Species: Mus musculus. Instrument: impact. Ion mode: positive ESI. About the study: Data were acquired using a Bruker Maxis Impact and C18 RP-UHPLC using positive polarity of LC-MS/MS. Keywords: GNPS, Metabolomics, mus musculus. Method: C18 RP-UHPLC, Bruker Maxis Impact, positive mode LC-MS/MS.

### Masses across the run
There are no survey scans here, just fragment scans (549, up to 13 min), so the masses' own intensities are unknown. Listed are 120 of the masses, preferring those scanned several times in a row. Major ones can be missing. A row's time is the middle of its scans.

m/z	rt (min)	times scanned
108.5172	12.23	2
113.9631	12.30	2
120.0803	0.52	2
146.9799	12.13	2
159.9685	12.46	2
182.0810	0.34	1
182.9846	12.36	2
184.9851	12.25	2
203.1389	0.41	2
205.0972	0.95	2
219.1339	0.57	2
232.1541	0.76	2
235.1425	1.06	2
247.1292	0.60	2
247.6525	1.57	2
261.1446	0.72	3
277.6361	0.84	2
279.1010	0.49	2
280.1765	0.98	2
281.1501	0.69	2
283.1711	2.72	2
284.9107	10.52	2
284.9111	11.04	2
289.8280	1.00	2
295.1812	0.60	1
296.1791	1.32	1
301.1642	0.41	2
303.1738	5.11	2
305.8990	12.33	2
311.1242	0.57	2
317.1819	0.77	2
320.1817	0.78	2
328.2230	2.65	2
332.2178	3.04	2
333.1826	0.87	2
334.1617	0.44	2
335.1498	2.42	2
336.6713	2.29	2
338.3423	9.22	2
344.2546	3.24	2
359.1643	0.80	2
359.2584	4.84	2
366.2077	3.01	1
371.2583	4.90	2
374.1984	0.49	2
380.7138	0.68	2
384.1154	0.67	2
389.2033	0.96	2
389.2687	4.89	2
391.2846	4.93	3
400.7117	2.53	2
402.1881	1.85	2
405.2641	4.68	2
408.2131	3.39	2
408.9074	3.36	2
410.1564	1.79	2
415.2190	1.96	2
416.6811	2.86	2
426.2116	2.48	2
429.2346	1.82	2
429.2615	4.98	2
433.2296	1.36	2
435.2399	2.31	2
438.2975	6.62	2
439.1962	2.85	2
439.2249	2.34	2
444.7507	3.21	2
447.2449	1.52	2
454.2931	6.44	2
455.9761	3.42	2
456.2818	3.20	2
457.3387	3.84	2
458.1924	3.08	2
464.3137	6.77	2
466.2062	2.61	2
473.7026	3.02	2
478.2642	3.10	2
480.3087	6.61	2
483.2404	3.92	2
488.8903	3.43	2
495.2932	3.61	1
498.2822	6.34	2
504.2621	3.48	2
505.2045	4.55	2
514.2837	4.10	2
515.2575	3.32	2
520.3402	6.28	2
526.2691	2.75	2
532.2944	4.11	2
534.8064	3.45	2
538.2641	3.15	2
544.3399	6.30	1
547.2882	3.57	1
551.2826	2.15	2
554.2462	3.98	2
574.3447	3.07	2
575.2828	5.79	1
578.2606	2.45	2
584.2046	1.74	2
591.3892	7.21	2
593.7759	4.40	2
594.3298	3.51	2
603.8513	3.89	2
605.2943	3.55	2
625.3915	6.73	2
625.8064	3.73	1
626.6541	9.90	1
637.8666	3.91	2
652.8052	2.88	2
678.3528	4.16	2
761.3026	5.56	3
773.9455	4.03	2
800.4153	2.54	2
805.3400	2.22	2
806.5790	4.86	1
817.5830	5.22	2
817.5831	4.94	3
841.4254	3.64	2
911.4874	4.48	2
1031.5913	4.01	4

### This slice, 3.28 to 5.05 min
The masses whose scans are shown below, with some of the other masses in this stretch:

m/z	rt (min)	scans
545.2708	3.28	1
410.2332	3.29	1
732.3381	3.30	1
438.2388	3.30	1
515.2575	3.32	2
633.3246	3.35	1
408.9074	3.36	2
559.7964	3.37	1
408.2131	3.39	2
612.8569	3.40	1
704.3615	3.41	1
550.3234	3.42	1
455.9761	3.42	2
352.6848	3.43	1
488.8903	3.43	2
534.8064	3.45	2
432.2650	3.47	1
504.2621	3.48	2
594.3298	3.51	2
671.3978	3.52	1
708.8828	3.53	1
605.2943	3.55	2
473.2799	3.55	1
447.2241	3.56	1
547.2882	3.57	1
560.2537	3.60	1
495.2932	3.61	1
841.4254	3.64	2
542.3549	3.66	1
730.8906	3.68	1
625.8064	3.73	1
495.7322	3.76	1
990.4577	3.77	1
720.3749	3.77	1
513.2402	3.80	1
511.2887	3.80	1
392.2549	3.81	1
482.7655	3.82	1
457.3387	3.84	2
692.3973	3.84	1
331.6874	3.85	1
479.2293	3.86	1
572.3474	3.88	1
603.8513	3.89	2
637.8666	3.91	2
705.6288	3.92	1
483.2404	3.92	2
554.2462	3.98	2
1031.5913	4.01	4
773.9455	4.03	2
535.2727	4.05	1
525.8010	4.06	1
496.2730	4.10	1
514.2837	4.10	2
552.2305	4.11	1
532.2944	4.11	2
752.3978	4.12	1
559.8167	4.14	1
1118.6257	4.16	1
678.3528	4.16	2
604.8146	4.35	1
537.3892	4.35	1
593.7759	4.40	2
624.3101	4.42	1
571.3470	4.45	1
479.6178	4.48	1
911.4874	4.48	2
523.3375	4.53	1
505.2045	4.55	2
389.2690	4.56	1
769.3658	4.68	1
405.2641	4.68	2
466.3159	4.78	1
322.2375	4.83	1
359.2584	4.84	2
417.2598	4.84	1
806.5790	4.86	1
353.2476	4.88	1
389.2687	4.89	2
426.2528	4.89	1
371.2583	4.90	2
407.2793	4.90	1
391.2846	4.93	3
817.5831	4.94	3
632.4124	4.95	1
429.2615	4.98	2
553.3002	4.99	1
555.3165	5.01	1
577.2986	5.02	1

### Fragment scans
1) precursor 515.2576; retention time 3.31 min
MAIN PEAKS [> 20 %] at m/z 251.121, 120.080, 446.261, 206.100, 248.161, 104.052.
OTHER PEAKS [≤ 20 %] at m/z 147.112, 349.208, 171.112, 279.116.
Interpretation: Low-mass fragments fit 171.112 C8H15N2O2+, 147.112 C6H15N2O2+. No confident formula. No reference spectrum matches.

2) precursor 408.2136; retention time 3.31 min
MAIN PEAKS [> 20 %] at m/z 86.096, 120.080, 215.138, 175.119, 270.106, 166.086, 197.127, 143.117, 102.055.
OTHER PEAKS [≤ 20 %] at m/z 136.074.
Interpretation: Likely formula C20H29N3O6 ([M+H]+, ion C20H30N3O6+).
Ranked candidates for C20H29N3O6 [M+H]+:
Glu-Leu-Phe, CC(C)CC(NC(=O)C(N)CCC(=O)O)C(=O)NC(Cc1ccccc1)C(=O)O: 0.24
Glu-Ile-Phe, CCC(C)C(NC(=O)C(N)CCC(=O)O)C(=O)NC(Cc1ccccc1)C(=O)O: 0.16
CC(C)CC(NC(=O)C(N)C(C)C(=O)O)C(=O)NC(Cc1ccccc1)C(=O)O (in silico): 0.04
not listed: 0.56

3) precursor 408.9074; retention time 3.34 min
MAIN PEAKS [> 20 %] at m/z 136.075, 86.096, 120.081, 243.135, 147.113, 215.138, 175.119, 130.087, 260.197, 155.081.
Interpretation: Low-mass fragments fit 155.081 C7H11N2O2+, 147.113 C6H15N2O2+, 136.075 C8H10NO+, 86.096 C5H12N+. No confident formula. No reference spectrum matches.

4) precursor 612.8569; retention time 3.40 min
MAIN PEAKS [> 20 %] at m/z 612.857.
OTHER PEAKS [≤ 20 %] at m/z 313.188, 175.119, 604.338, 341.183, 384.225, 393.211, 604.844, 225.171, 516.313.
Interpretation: No confident formula. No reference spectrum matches.

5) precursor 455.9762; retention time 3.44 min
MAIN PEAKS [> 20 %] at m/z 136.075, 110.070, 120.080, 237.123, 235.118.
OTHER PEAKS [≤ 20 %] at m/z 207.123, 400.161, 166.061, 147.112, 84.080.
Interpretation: Low-mass fragments fit 147.112 C6H15N2O2+, 136.075 C8H10NO+, 110.070 C5H8N3+, 84.080 C5H10N+. No confident formula. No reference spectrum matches.

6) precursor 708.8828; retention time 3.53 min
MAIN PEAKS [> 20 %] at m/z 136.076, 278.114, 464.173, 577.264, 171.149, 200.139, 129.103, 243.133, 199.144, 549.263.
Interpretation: Low-mass fragments fit 171.149 C9H19N2O+, 136.076 C8H10NO+. No confident formula. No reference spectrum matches.

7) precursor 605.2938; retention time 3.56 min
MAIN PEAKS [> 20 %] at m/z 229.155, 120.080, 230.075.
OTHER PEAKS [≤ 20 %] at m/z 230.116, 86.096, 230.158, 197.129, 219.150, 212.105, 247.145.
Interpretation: Low-mass fragments fit 86.096 C5H12N+. No confident formula. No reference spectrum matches.

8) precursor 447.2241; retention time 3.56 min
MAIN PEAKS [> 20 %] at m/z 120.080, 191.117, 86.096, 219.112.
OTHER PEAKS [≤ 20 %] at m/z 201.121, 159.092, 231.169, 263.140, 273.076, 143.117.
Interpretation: The ion is C22H31N4O6+. This ion alone may not settle the call.

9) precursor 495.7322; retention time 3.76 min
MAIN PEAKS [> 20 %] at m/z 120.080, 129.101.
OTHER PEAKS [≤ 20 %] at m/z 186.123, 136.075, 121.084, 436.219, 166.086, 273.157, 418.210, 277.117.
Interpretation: Low-mass fragments fit 166.086 C9H12NO2+. No confident formula. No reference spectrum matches.

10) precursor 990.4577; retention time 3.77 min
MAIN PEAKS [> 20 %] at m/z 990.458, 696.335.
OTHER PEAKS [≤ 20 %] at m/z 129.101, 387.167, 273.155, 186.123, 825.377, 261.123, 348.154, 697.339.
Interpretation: Ion formula probably C48H64N9O14+.

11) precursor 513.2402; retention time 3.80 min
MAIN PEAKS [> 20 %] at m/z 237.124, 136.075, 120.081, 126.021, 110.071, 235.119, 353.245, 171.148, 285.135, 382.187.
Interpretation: Low-mass fragments fit 136.075 C8H10NO+, 110.071 C5H8N3+. No confident formula. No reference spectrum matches.

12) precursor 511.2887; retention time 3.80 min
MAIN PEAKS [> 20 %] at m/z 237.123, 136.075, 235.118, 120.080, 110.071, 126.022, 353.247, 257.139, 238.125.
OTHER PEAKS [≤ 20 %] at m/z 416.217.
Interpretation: Ion formula probably C26H40N4NaO5+. This ion alone may not settle the call.

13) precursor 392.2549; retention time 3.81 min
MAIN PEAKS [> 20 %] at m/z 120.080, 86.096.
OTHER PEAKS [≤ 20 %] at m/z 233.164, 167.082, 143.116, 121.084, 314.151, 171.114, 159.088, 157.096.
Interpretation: Tentatively Phe-Leu-Ile, CCC(C)C(NC(=O)C(CC(C)C)NC(=O)C(N)Cc1ccccc1)C(=O)O or a related isomer (C21H33N3O4, [M+H]+). Class: Polypeptides.

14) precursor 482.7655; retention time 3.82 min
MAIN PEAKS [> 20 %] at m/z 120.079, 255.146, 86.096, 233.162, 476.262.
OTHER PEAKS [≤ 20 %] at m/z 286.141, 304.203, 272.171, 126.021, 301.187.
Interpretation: Low-mass fragments fit 86.096 C5H12N+. No confident formula. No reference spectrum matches.

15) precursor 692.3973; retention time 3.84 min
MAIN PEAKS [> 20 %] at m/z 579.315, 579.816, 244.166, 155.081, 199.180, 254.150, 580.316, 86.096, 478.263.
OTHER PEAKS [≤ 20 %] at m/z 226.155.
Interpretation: Low-mass fragments fit 155.081 C7H11N2O2+, 86.096 C5H12N+. No confident formula. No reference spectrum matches.

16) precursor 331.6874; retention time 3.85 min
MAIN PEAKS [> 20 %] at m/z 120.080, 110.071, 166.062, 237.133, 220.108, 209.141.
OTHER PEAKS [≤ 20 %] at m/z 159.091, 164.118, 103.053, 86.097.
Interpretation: Low-mass fragments fit 110.071 C5H8N3+, 103.053 C8H7+. No confident formula. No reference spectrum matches.

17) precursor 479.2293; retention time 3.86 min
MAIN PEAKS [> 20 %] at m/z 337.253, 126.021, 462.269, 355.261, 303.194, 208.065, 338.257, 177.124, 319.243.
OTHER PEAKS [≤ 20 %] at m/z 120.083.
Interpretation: Ion formula probably C25H35O9+. A better scan would help confirm this.

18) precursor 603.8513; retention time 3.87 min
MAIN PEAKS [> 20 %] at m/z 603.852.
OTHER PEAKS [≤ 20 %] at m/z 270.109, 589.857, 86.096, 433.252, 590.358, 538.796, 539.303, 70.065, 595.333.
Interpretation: Low-mass fragments fit 86.096 C5H12N+, 70.065 C4H8N+. No confident formula. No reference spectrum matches.

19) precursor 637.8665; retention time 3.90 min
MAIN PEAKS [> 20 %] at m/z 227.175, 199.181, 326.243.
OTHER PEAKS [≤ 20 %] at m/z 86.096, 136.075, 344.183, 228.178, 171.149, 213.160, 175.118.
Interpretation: Low-mass fragments fit 171.149 C9H19N2O+, 136.075 C8H10NO+, 86.096 C5H12N+. No confident formula. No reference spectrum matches.

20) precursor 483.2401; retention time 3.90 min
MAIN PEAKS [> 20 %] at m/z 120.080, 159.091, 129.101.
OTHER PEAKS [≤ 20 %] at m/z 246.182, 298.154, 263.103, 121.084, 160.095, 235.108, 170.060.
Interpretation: Low-mass fragments fit 159.091 C10H11N2+. No confident formula. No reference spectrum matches.

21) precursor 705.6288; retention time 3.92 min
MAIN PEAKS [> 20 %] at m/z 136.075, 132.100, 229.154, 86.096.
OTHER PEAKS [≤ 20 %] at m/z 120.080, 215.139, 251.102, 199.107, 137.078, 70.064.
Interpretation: Low-mass fragments fit 136.075 C8H10NO+, 86.096 C5H12N+. No confident formula. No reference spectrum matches.

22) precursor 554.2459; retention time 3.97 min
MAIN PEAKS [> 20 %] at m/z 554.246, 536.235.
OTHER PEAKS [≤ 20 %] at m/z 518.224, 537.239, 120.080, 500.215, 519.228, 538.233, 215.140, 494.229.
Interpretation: Mass differences fit 2 H2O to 518.224. Candidate ion formulas, none certain: C27H37N3NaO8+ 0.11. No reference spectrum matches.

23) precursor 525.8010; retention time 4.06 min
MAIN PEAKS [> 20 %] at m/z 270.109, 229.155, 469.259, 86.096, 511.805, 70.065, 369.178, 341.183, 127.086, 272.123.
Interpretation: Low-mass fragments fit 127.086 C6H11N2O+, 86.096 C5H12N+, 70.065 C4H8N+. No confident formula. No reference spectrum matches.

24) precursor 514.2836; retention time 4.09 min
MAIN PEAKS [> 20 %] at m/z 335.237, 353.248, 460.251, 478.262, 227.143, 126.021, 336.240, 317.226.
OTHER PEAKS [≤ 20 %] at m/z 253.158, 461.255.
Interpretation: Mass differences fit 3 H2O to 460.251. The ion is C26H44NO7S+.

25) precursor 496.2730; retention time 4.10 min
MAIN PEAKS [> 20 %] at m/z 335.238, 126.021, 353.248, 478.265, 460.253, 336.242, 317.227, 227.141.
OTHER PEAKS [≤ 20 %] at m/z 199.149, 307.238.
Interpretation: [M+H-H2O]+ of C26H43NO7S; probably CC(CCC(=O)NCCS(=O)(=O)O)C1CCC2C3C(O)CC4CC(=O)CCC4(C)C3CC(O)C12C or a near isomer.

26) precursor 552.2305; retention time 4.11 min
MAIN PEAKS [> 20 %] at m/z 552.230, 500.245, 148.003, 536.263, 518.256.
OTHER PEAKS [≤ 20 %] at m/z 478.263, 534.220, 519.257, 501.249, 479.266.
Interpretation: No confident formula. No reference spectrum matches.

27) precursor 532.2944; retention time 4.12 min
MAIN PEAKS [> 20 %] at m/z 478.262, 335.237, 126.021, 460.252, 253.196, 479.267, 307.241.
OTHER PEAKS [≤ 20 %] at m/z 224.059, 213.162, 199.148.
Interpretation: Likely formula C26H45NO8S ([M+H]+, ion C26H46NO8S+).

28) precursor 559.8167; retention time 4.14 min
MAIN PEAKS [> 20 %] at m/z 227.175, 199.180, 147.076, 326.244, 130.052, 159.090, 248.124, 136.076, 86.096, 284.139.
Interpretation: Low-mass fragments fit 147.076 C5H11N2O3+, 86.096 C5H12N+. No confident formula. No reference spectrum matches.

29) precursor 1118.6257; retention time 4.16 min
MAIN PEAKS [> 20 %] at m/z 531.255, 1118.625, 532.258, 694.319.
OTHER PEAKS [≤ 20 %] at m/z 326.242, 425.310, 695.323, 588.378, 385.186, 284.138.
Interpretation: Ion formula probably C56H84N11O13+. Some main peaks are unassigned, so the spectrum may be mixed.

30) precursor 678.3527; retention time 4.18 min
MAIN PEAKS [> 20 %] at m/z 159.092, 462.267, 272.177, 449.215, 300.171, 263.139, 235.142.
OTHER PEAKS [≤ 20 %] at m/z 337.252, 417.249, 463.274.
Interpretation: The ion is C32H56NO12S+. A better scan would help confirm this.

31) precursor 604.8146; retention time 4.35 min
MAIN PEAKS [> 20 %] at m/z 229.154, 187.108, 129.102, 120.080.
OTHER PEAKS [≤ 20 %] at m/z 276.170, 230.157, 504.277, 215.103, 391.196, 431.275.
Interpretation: No confident formula. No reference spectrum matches.

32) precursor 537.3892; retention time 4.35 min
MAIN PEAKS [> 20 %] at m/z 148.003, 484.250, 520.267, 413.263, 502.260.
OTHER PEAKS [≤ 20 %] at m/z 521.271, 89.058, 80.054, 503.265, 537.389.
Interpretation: Ion formula probably C30H53N2O6+. A better scan would help confirm this. Some main peaks are unassigned, so the spectrum may be mixed.

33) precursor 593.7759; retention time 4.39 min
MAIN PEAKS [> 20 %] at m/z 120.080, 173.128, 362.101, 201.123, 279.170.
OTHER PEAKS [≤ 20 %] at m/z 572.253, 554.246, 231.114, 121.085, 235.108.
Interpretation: Low-mass fragments fit 173.128 C8H17N2O2+. No confident formula. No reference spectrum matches.

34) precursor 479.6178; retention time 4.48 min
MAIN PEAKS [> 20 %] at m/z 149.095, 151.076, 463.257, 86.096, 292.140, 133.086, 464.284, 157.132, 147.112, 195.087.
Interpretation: Low-mass fragments fit 149.095 C10H13O+, 147.112 C6H15N2O2+, 86.096 C5H12N+. No confident formula. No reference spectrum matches.

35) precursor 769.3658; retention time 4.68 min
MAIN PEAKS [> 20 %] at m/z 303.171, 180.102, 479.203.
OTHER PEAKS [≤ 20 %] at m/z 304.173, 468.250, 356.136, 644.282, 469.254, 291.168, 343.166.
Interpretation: Ion formula probably C39H53N4O12+.

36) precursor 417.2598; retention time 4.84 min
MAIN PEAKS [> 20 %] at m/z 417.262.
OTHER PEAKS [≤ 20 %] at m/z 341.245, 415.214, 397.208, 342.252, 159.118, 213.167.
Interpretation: Ion formula probably C23H38NaO5+. A better scan would help confirm this.

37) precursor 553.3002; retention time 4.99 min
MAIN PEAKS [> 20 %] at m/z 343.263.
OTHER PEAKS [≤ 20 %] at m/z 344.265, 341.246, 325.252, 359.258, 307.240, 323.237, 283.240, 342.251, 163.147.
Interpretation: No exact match. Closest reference: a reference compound, CC(CC(=O)O)C1CCC2C3C(O)CC4CC(OC5OC(C(=O)O)C(O)C(O)C5O)CCC4(C)C3CCC12C ([M+H-2H2O]+ 519.2952), shifted by +34.0055 (+H2O2). Ion formula C29H45O10+. Probably two hydroxyls across a double bond; the site is not known. The link is tentative.

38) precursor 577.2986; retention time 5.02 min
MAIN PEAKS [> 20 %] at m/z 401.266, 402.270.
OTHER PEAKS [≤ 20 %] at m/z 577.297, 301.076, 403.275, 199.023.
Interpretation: Mass differences fit C6H8O6 to 401.266. Likely formula C29H46O10 ([M+Na]+, ion C29H46NaO10+).
Ranked candidates for C29H46O10 [M+Na]+:
CC(CC(=O)OC1OC(C(=O)O)C(O)C(O)C1O)C1CCC2C3C(O)CC4CC(O)CCC4(C)C3CCC12C: 0.07
CC(CC(=O)O)C1CCC2C3C(O)CC4CC(OC5OC(C(=O)O)C(O)C(O)C5O)CCC4(C)C3CCC12C: 0.04
not listed: 0.89

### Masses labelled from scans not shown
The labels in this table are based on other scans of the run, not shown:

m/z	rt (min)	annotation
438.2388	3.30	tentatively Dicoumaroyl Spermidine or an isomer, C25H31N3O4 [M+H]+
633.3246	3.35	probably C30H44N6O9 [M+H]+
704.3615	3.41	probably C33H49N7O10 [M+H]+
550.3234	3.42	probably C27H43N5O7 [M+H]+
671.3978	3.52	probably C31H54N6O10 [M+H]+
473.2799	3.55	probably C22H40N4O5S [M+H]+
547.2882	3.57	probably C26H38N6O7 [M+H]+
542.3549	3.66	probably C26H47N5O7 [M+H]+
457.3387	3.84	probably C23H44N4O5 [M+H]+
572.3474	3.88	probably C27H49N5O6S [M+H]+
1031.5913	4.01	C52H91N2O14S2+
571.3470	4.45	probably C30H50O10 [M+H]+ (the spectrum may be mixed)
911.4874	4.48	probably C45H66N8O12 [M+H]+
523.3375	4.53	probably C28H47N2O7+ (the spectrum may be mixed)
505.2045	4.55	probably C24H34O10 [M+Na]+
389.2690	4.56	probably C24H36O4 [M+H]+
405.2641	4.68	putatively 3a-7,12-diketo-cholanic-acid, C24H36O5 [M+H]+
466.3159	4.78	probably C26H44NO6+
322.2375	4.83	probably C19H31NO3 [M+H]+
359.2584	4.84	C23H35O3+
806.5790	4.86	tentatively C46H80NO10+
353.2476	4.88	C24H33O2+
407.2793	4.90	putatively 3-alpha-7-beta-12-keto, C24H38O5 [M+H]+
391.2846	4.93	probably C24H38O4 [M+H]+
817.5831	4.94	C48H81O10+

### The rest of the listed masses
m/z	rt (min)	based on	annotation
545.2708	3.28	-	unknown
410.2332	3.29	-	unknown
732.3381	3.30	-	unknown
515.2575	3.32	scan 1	unknown
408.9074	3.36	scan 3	unknown
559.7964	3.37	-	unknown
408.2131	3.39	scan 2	probably C20H29N3O6 [M+H]+
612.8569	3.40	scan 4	unknown
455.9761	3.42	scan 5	unknown
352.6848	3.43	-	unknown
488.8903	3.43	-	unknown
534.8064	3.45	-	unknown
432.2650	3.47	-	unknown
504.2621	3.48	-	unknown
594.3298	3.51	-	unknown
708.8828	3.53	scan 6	unknown
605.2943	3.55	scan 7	unknown
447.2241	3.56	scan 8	probably C22H31N4O6+
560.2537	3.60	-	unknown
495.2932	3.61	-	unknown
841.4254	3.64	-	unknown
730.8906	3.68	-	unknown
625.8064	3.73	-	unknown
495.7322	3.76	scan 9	unknown
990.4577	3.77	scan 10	tentatively C48H64N9O14+
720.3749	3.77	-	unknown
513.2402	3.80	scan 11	unknown
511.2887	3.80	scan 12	tentatively C26H40N4NaO5+
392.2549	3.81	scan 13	tentatively Phe-Leu-Ile or an isomer, C21H33N3O4 [M+H]+
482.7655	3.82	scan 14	unknown
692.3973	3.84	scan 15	unknown
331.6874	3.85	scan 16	unknown
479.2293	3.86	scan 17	tentatively C25H35O9+
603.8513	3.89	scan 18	unknown
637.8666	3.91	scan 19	unknown
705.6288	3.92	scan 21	unknown
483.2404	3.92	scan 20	unknown
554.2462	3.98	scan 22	unknown
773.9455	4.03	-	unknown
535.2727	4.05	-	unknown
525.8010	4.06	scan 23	unknown
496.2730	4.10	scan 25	likely CC(CCC(=O)NCCS(=O)(=O)O)C1CCC2C3C(O)CC4CC(=O)CCC4(C)C3CC(O)C12C or an isomer, C26H43NO7S [M+H-H2O]+
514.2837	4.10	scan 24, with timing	probably [M+H]+ of the molecule that gives 496.2730 (C26H43NO7S)
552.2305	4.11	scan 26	unknown
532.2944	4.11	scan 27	probably C26H45NO8S [M+H]+
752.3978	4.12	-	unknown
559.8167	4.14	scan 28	unknown
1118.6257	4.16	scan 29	tentatively C56H84N11O13+ (the spectrum may be mixed)
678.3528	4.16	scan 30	probably C32H56NO12S+
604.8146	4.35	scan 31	unknown
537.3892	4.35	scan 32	tentatively C30H53N2O6+ (the spectrum may be mixed)
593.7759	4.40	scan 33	unknown
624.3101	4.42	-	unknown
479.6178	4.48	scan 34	unknown
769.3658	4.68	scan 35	tentatively C39H53N4O12+
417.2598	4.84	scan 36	tentatively C23H38NaO5+
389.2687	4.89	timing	probably [M+H-H2O]+ of the molecule that gives 407.2793 (putatively 3-alpha-7-beta-12-keto)
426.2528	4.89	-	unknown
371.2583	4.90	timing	probably [M+H-2H2O]+ of the molecule that gives 407.2793 (putatively 3-alpha-7-beta-12-keto)
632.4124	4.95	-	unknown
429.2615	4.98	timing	probably [M+Na]+ of the molecule that gives 407.2793 (putatively 3-alpha-7-beta-12-keto)
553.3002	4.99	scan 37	C29H45O10+
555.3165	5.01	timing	probably [M+H]+ of the molecule that gives 577.2986 (C29H46O10)
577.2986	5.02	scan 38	probably C29H46O10 [M+Na]+

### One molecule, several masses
- At 4.10 min, 2 masses probably come from one molecule, likely CC(CCC(=O)NCCS(=O)(=O)O)C1CCC2C3C(O)CC4CC(=O)CCC4(C)C3CC(O)C12C or an isomer (C26H43NO7S): 496.2730 [M+H-H2O]+ and 514.2837 [M+H]+.
- At 4.90 min, 4 masses probably come from one molecule, putatively 3-alpha-7-beta-12-keto (C24H38O5): 407.2793 [M+H]+, 429.2615 [M+Na]+, 389.2687 [M+H-H2O]+ and 371.2583 [M+H-2H2O]+.
- At 5.02 min, 2 masses probably come from one molecule, C29H46O10: 577.2986 [M+Na]+ and 555.3165 [M+H]+.